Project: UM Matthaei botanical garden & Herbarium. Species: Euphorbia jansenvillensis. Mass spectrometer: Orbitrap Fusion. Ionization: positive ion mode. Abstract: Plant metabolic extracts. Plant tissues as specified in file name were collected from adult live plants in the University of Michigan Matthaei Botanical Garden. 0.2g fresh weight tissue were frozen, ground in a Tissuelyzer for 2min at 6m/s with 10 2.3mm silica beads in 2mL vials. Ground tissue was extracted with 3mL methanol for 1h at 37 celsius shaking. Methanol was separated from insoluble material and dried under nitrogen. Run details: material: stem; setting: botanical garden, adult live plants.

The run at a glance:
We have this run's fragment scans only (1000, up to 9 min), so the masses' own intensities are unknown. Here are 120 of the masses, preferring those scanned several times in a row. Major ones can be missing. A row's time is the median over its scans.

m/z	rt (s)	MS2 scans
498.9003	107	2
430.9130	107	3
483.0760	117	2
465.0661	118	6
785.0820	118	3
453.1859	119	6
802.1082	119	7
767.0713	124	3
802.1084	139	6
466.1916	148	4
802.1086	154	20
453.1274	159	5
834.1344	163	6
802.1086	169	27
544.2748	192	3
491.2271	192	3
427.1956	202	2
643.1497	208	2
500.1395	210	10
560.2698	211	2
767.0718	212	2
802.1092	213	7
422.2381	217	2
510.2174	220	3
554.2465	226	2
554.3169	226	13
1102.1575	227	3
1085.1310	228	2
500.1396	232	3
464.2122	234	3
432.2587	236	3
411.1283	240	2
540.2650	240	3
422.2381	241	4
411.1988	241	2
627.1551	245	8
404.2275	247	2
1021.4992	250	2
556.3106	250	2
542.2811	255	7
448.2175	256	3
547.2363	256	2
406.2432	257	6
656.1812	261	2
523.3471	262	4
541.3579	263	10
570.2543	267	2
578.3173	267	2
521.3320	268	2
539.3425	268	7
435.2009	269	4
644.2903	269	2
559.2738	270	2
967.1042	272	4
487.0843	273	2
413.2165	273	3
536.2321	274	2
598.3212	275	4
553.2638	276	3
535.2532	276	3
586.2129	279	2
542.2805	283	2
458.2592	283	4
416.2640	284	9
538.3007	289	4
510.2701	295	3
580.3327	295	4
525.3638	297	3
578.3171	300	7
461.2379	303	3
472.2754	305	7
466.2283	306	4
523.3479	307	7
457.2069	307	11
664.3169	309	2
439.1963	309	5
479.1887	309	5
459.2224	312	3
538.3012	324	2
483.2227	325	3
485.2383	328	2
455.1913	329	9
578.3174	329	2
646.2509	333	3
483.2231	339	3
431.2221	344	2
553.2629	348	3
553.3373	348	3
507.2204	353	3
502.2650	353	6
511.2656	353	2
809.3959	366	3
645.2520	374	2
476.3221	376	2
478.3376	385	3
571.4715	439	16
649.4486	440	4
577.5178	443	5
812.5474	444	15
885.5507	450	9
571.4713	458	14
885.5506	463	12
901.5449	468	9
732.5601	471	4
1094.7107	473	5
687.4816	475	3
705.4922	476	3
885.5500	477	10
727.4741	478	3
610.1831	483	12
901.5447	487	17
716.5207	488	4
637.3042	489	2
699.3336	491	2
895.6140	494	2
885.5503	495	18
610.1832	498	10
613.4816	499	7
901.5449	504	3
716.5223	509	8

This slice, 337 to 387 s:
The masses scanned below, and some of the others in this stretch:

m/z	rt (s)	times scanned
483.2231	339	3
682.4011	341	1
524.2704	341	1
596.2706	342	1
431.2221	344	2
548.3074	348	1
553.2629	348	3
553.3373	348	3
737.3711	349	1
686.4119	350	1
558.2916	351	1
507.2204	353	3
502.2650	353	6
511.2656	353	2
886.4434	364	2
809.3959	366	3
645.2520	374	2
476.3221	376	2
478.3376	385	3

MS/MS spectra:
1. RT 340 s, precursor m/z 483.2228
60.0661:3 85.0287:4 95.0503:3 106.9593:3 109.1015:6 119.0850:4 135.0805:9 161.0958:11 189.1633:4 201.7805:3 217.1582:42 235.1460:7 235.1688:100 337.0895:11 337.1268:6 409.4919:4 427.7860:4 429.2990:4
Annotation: Composition C24H35O10+; not identified further. Class: Prenol lipids.
Fragment ions: 109.1015: C8H13+; 135.0805: C9H11O+; 161.0958: C11H13O+; 217.1582: C15H21O+; 235.1688: C15H23O2+; 337.1268: C17H21O7+

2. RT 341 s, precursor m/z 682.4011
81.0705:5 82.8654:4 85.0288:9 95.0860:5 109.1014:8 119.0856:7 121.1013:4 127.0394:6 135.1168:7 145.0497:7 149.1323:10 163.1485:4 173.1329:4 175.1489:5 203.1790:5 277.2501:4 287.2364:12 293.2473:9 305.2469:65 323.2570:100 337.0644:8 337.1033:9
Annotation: Likely formula C32H56O14 ([M+NH4]+, ion C32H60NO14+).
Fragment ions: 81.0705: C6H9+; 85.0288: C4H5O2+; 95.0860: C7H11+; 109.1014: C8H13+; 119.0856: C9H11+; 121.1013: C9H13+; 127.0394: C6H7O3+; 135.1168: C10H15+; 145.0497: C6H9O4+; 149.1323: C11H17+; 163.1485: C12H19+; 173.1329: C13H17+; 175.1489: C13H19+; 203.1790: C15H23+; 287.2364: C20H31O+; 293.2473: C19H33O2+; 305.2469: C20H33O2+; 323.2570: C20H35O3+

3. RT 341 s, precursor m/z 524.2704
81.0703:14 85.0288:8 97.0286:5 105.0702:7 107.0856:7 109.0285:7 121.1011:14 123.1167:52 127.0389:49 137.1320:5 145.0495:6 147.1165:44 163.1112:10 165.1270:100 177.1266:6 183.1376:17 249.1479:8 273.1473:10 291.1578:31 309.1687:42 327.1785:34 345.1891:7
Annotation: Tentative composition C23H42NO12+.
Fragment ions: 81.0703: C6H9+; 85.0288: C4H5O2+; 97.0286: C5H5O2+; 105.0702: C8H9+; 107.0856: C8H11+; 109.0285: C6H5O2+; 121.1011: C9H13+; 123.1167: C9H15+; 127.0389: C6H7O3+; 137.1320: C10H17+; 145.0495: C6H9O4+; 147.1165: C11H15+; 163.1112: C11H15O+; 165.1270: C11H17O+; 177.1266: C12H17O+; 183.1376: C11H19O2+; 249.1479: C15H21O3+

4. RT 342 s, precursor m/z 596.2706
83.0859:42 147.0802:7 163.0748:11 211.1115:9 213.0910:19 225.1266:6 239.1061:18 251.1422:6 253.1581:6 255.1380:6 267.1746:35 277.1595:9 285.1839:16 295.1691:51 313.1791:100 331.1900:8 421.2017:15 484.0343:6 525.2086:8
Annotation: Tentative composition C29H42NO12+.
Fragment ions: 83.0859: C6H11+; 147.0802: C10H11O+; 163.0748: C10H11O2+; 211.1115: C15H15O+; 213.0910: C14H13O2+; 225.1266: C16H17O+; 239.1061: C16H15O2+; 251.1422: C18H19O+; 253.1581: C18H21O+; 255.1380: C17H19O2+; 267.1746: C19H23O+; 277.1595: C20H21O+; 285.1839: C19H25O2+; 295.1691: C20H23O2+; 313.1791: C20H25O3+; 331.1900: C20H27O4+; 421.2017: C26H29O5+

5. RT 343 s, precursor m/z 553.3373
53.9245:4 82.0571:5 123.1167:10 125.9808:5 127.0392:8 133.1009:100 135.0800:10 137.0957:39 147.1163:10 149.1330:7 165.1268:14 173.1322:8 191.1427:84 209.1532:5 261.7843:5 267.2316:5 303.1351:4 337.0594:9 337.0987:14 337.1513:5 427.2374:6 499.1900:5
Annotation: Formula candidates: C30H49O9+ 0.74. Assuming C30H49O9+: assigned product ions: 267.2316 C17H31O2+, 209.1532 C13H21O2+, 191.1427 C13H19O+, 173.1322 C13H17+, 165.1268 C11H17O+, 149.1330 C11H17+, 147.1163 C11H15+, 137.0957 C9H13O+, 135.0800 C9H11O+, 133.1009 C10H13+, 127.0392 C6H7O3+, 123.1167 C9H15+. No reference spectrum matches.

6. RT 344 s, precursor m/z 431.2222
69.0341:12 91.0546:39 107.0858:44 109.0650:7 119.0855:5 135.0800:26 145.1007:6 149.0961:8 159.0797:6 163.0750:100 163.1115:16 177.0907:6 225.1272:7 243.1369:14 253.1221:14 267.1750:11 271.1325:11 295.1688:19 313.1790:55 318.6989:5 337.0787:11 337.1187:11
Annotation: Tentative composition C28H31O4+.
Fragment ions: 69.0341: C4H5O+; 91.0546: C7H7+; 107.0858: C8H11+; 109.0650: C7H9O+; 119.0855: C9H11+; 135.0800: C9H11O+; 145.1007: C11H13+; 149.0961: C10H13O+; 159.0797: C11H11O+; 163.0750: C10H11O2+; 163.1115: C11H15O+; 177.0907: C11H13O2+; 225.1272: C16H17O+; 243.1369: C16H19O2+; 253.1221: C17H17O2+; 267.1750: C19H23O+; 271.1325: C17H19O3+; 295.1688: C20H23O2+; 313.1790: C20H25O3+

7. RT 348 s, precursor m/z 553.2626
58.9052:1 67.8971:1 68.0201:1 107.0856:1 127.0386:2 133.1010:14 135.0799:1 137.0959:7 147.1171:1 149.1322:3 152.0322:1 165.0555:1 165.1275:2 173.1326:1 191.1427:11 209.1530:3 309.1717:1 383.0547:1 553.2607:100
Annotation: Tentative composition C26H42NaO11+. A better scan would help confirm this.
Fragment ions: 107.0856: C8H11+; 127.0386: C6H7O3+; 133.1010: C10H13+; 135.0799: C9H11O+; 137.0959: C9H13O+; 147.1171: C11H15+; 149.1322: C11H17+; 165.0555: C9H9O3+; 165.1275: C11H17O+; 173.1326: C13H17+; 191.1427: C13H19O+; 209.1530: C13H21O2+; 553.2607: precursor

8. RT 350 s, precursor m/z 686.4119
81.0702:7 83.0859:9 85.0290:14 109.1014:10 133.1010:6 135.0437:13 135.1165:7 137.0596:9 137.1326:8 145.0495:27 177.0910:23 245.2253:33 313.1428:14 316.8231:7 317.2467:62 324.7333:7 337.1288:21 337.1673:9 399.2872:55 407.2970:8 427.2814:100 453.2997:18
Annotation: Low-mass fragments fit 145.0495 C6H9O4+, 137.1326 C10H17+, 135.1165 C10H15+, 133.1010 C10H13+, 109.1014 C8H13+, 85.0290 C4H5O2+, 83.0859 C6H11+, 81.0702 C6H9+. Formula: undetermined. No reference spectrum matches.

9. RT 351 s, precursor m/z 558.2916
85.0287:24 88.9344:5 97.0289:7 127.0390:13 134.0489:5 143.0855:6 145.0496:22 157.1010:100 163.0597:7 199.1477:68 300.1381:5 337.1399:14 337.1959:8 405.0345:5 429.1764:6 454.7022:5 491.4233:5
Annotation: Low-mass fragments fit 157.1010 C12H13+, 145.0496 C6H9O4+, 143.0855 C11H11+, 127.0390 C6H7O3+, 97.0289 C5H5O2+, 85.0287 C4H5O2+. Formula: undetermined. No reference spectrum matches.

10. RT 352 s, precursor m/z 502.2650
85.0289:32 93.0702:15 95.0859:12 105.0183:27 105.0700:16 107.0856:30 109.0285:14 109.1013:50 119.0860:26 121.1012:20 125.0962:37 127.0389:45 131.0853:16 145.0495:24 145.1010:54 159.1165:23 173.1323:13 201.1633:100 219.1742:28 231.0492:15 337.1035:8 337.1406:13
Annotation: Likely formula C24H36O10 ([M+NH4]+, ion C24H40NO10+). Class: Prenol lipids.
Fragment ions: 85.0289: C4H5O2+; 93.0702: C7H9+; 95.0859: C7H11+; 105.0183: C3H5O4+; 105.0700: C8H9+; 107.0856: C8H11+; 109.0285: C6H5O2+; 109.1013: C8H13+; 119.0860: C9H11+; 121.1012: C9H13+; 125.0962: C8H13O+; 127.0389: C6H7O3+; 131.0853: C10H11+; 145.0495: C6H9O4+; 145.1010: C11H13+; 159.1165: C12H15+; 173.1323: C13H17+; 201.1633: C15H21+; 219.1742: C15H23O+; 231.0492: C9H11O7+

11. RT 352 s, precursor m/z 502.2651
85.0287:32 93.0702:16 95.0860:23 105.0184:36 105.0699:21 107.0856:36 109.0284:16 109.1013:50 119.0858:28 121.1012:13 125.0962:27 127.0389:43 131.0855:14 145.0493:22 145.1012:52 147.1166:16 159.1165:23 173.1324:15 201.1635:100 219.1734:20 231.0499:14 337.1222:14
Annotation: Likely formula C24H36O10 ([M+NH4]+, ion C24H40NO10+). Class: Prenol lipids.
Fragment ions: 85.0287: C4H5O2+; 93.0702: C7H9+; 95.0860: C7H11+; 105.0184: C3H5O4+; 105.0699: C8H9+; 107.0856: C8H11+; 109.0284: C6H5O2+; 109.1013: C8H13+; 119.0858: C9H11+; 121.1012: C9H13+; 125.0962: C8H13O+; 127.0389: C6H7O3+; 131.0855: C10H11+; 145.0493: C6H9O4+; 145.1012: C11H13+; 147.1166: C11H15+; 159.1165: C12H15+; 173.1324: C13H17+; 201.1635: C15H21+; 219.1734: C15H23O+; 231.0499: C9H11O7+

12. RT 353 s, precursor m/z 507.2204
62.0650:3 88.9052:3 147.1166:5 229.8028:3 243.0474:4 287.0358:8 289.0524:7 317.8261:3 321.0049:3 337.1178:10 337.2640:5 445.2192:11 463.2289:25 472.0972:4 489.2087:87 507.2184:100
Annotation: Elutes with scan 10, and the two masses fit one molecule, C24H36O10, as [M+NH4]+ there and [M+Na]+ here. The ion is then C24H36NaO10+.
Fragment ions: 147.1166: C11H15+; 243.0474: C8H12NaO7+; 289.0524: C9H14NaO9+; 445.2192: C23H34NaO7+; 463.2289: C23H36NaO8+; 489.2087: C24H34NaO9+; 507.2184: precursor

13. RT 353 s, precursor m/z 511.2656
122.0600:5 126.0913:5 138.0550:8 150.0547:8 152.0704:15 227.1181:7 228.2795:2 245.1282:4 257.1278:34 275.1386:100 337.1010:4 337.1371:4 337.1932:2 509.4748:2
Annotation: Low-mass fragments fit 152.0704 C8H10NO2+, 138.0550 C7H8NO2+, 126.0913 C7H12NO+. Formula candidates: C26H43N2O4S2+ 0.18; C25H39N2O9+ 0.18. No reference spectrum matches.

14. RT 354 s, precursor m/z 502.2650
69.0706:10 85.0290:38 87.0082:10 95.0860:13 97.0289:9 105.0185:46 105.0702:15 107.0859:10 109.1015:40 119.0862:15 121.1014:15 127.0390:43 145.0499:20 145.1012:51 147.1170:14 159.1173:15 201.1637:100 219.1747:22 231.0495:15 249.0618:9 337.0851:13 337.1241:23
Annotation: Likely formula C24H36O10 ([M+NH4]+, ion C24H40NO10+). Class: Prenol lipids.
Fragment ions: 69.0706: C5H9+; 85.0290: C4H5O2+; 87.0082: C3H3O3+; 95.0860: C7H11+; 97.0289: C5H5O2+; 105.0185: C3H5O4+; 105.0702: C8H9+; 107.0859: C8H11+; 109.1015: C8H13+; 119.0862: C9H11+; 121.1014: C9H13+; 127.0390: C6H7O3+; 145.0499: C6H9O4+; 145.1012: C11H13+; 147.1170: C11H15+; 159.1173: C12H15+; 201.1637: C15H21+; 219.1747: C15H23O+; 231.0495: C9H11O7+

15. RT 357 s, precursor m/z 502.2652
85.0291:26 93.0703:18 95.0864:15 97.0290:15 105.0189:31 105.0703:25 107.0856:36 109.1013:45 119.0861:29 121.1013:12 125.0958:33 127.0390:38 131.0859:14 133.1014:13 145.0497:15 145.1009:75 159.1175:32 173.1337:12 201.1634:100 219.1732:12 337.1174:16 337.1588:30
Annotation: Likely formula C24H36O10 ([M+NH4]+, ion C24H40NO10+). Class: Prenol lipids.
Fragment ions: 85.0291: C4H5O2+; 93.0703: C7H9+; 95.0864: C7H11+; 97.0290: C5H5O2+; 105.0189: C3H5O4+; 105.0703: C8H9+; 107.0856: C8H11+; 109.1013: C8H13+; 119.0861: C9H11+; 121.1013: C9H13+; 125.0958: C8H13O+; 127.0390: C6H7O3+; 131.0859: C10H11+; 133.1014: C10H13+; 145.0497: C6H9O4+; 145.1009: C11H13+; 159.1175: C12H15+; 201.1634: C15H21+

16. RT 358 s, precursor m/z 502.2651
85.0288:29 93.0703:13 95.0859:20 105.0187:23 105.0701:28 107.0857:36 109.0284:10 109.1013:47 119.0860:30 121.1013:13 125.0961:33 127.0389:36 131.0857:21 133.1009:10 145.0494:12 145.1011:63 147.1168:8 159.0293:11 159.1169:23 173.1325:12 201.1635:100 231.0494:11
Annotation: Likely formula C24H36O10 ([M+NH4]+, ion C24H40NO10+). Class: Prenol lipids.
Fragment ions: 85.0288: C4H5O2+; 93.0703: C7H9+; 95.0859: C7H11+; 105.0187: C3H5O4+; 105.0701: C8H9+; 107.0857: C8H11+; 109.0284: C6H5O2+; 109.1013: C8H13+; 119.0860: C9H11+; 121.1013: C9H13+; 125.0961: C8H13O+; 127.0389: C6H7O3+; 131.0857: C10H11+; 133.1009: C10H13+; 145.0494: C6H9O4+; 145.1011: C11H13+; 147.1168: C11H15+; 159.0293: C6H7O5+; 159.1169: C12H15+; 173.1325: C13H17+; 201.1635: C15H21+; 231.0494: C9H11O7+

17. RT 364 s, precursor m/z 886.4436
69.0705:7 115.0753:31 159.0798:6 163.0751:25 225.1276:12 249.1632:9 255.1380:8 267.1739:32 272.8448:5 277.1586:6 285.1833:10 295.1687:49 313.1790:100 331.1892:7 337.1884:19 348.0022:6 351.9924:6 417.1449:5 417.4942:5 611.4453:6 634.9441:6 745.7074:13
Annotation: Tentative composition C43H68NO18+.
Fragment ions: 69.0705: C5H9+; 115.0753: C6H11O2+; 159.0798: C11H11O+; 163.0751: C10H11O2+; 225.1276: C16H17O+; 249.1632: C19H21+; 255.1380: C17H19O2+; 267.1739: C19H23O+; 277.1586: C20H21O+; 295.1687: C20H23O2+; 313.1790: C20H25O3+; 331.1892: C20H27O4+; 337.1884: C18H27NO5+•

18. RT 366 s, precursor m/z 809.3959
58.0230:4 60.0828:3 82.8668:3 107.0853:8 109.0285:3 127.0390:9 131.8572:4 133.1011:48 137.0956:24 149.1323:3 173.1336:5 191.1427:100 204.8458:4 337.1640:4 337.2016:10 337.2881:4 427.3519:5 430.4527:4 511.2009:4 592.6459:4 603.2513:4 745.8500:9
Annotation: Tentative composition C41H61O16+. A better scan would help confirm this.
Fragment ions: 107.0853: C8H11+; 127.0390: C6H7O3+; 133.1011: C10H13+; 137.0956: C9H13O+; 191.1427: C13H19O+; 337.1640: C18H25O6+; 337.2016: C19H29O5+; 337.2881: C25H37+

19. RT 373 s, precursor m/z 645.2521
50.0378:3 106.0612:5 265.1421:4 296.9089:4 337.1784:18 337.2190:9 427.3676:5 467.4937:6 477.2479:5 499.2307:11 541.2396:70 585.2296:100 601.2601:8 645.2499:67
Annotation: Likely formula C31H42O13 ([M+Na]+, ion C31H42NaO13+).
Fragment ions: 477.2479: C26H37O8+; 541.2396: C28H38NaO9+; 585.2296: C29H38NaO11+; 601.2601: C30H42NaO11+; 645.2499: precursor

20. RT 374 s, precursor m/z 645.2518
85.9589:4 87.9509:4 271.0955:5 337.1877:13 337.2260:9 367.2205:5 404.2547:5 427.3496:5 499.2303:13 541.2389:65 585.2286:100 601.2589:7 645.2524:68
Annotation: Likely formula C31H42O13 ([M+Na]+, ion C31H42NaO13+).
Fragment ions: 271.0955: C16H15O4+; 499.2303: C26H36NaO8+; 541.2389: C28H38NaO9+; 585.2286: C29H38NaO11+; 645.2524: precursor

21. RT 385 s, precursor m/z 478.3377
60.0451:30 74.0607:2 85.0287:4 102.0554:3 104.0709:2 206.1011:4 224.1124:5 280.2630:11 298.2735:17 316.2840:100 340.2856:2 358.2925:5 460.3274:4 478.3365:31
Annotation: Tentatively the lipid HexCer 18:0;O2 (C24H47NO8, [M+H]+).
Fragment ions: 60.0451: C2H6NO+; 224.1124: C8H18NO6+; 280.2630: C18H34NO+; 298.2735: C18H36NO2+; 316.2840: C18H38NO3+; 460.3274: C24H46NO7+; 478.3365: precursor

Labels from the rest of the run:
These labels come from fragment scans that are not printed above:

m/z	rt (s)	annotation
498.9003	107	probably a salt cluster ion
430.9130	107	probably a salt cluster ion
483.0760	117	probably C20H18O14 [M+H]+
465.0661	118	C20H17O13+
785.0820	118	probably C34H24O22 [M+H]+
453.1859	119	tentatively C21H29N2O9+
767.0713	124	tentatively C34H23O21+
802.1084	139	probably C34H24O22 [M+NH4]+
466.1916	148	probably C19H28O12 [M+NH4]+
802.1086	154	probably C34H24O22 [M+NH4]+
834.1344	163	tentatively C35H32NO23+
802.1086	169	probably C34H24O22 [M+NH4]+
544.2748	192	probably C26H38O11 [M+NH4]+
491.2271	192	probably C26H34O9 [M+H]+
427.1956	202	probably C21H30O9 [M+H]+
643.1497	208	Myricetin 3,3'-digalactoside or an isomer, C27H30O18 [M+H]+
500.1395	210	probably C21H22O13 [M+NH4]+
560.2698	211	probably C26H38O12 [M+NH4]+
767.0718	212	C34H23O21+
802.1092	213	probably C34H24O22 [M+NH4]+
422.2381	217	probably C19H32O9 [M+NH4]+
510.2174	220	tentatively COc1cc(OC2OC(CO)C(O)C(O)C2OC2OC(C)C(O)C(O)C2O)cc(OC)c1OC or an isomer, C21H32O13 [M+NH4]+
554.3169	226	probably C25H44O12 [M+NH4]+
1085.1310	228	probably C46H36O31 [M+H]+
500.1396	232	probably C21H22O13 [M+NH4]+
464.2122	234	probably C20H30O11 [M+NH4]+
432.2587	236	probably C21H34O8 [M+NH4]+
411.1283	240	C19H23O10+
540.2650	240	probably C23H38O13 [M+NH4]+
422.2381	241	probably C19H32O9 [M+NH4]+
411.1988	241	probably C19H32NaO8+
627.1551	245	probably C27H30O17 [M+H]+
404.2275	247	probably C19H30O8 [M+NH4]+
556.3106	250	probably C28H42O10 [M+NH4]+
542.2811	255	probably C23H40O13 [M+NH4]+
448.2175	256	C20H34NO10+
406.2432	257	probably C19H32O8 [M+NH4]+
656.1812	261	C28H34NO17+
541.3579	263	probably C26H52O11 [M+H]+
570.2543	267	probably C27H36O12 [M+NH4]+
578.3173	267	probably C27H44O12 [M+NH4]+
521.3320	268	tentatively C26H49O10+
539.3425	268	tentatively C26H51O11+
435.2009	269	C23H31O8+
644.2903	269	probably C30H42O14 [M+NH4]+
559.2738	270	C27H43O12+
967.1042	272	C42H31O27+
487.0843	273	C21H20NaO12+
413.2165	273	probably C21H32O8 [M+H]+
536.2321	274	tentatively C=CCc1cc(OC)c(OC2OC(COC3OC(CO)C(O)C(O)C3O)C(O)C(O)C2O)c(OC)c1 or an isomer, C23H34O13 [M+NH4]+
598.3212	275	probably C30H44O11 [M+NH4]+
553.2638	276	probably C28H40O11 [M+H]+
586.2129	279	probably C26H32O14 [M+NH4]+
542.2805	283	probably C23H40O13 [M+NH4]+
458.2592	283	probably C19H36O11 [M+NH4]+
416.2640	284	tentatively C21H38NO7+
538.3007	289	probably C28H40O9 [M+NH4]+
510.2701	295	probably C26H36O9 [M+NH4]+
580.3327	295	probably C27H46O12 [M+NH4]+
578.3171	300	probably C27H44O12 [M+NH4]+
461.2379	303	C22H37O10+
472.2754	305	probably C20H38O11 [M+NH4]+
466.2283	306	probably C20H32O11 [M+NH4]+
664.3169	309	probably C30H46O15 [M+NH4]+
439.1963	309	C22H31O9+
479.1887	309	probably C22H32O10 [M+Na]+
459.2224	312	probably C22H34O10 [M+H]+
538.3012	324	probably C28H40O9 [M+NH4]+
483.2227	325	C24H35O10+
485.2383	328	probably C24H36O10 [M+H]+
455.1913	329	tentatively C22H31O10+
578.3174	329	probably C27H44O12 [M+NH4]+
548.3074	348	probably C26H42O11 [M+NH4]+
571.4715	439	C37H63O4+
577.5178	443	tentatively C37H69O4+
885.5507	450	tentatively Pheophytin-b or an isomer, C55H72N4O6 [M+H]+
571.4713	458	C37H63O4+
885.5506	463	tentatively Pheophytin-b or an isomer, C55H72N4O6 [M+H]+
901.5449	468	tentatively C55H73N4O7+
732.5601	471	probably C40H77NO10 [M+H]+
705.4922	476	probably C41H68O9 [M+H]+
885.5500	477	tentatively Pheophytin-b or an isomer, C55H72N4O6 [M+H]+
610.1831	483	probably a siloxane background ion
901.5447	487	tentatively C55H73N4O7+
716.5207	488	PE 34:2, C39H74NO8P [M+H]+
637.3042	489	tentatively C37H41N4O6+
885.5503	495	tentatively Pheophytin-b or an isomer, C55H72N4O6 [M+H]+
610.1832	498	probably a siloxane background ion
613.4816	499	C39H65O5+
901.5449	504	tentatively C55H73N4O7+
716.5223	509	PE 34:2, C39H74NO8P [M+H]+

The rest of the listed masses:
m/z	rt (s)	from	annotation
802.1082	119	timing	probably [M+NH4]+ of the molecule that gives 785.0820 (C34H24O22)
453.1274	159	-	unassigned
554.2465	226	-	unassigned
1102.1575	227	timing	probably [M+NH4]+ of the molecule that gives 1085.1310 (C46H36O31)
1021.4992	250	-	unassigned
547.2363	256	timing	probably [M+Na]+ of the molecule that gives 542.2811 (C23H40O13)
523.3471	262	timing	probably [M+H-H2O]+ of the molecule that gives 541.3579 (C26H52O11)
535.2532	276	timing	probably [M+H-H2O]+ of the molecule that gives 553.2638 (C28H40O11)
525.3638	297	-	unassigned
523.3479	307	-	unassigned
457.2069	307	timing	probably [M+H]+ of the molecule that gives 479.1887 (C22H32O10)
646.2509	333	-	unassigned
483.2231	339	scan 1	C24H35O10+
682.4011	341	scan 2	probably C32H56O14 [M+NH4]+
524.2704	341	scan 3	tentatively C23H42NO12+
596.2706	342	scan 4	tentatively C29H42NO12+
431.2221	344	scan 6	tentatively C28H31O4+
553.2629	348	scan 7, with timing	probably [M+Na]+ of the molecule that gives 548.3074 (C26H42O11)
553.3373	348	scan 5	unassigned
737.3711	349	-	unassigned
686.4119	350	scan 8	unassigned
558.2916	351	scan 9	unassigned
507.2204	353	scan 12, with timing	probably [M+Na]+ of the molecule that gives 502.2650 (C24H36O10)
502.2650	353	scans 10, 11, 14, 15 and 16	probably C24H36O10 [M+NH4]+
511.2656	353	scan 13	unassigned
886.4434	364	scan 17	tentatively C43H68NO18+
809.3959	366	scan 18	tentatively C41H61O16+
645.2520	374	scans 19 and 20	probably C31H42O13 [M+Na]+
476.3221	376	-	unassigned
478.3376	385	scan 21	tentatively HexCer 18:0;O2, C24H47NO8 [M+H]+
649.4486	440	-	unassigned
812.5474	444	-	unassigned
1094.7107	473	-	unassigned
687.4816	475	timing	probably [M+H-H2O]+ of the molecule that gives 705.4922 (C41H68O9)
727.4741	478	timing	probably [M+Na]+ of the molecule that gives 705.4922 (C41H68O9)
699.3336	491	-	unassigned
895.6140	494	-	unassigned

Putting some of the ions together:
- At 118 s, 2 masses probably come from one molecule, C34H24O22: 785.0820 [M+H]+ and 802.1082 [M+NH4]+.
- At 228 s, 2 masses probably come from one molecule, C46H36O31: 1085.1310 [M+H]+ and 1102.1575 [M+NH4]+.
- At 255 s, 2 masses probably come from one molecule, C23H40O13: 542.2811 [M+NH4]+ and 547.2363 [M+Na]+.
- At 263 s, 2 masses probably come from one molecule, C26H52O11: 541.3579 [M+H]+ and 523.3471 [M+H-H2O]+.
- At 276 s, 2 masses probably come from one molecule, C28H40O11: 553.2638 [M+H]+ and 535.2532 [M+H-H2O]+.
- At 309 s, 2 masses probably come from one molecule, C22H32O10: 479.1887 [M+Na]+ and 457.2069 [M+H]+.
- At 348 s, 2 masses probably come from one molecule, C26H42O11: 548.3074 [M+NH4]+ and 553.2629 [M+Na]+.
- At 353 s, 2 masses probably come from one molecule, C24H36O10: 502.2650 [M+NH4]+ and 507.2204 [M+Na]+.
- At 476 s, 3 masses probably come from one molecule, C41H68O9: 705.4922 [M+H]+, 727.4741 [M+Na]+ and 687.4816 [M+H-H2O]+.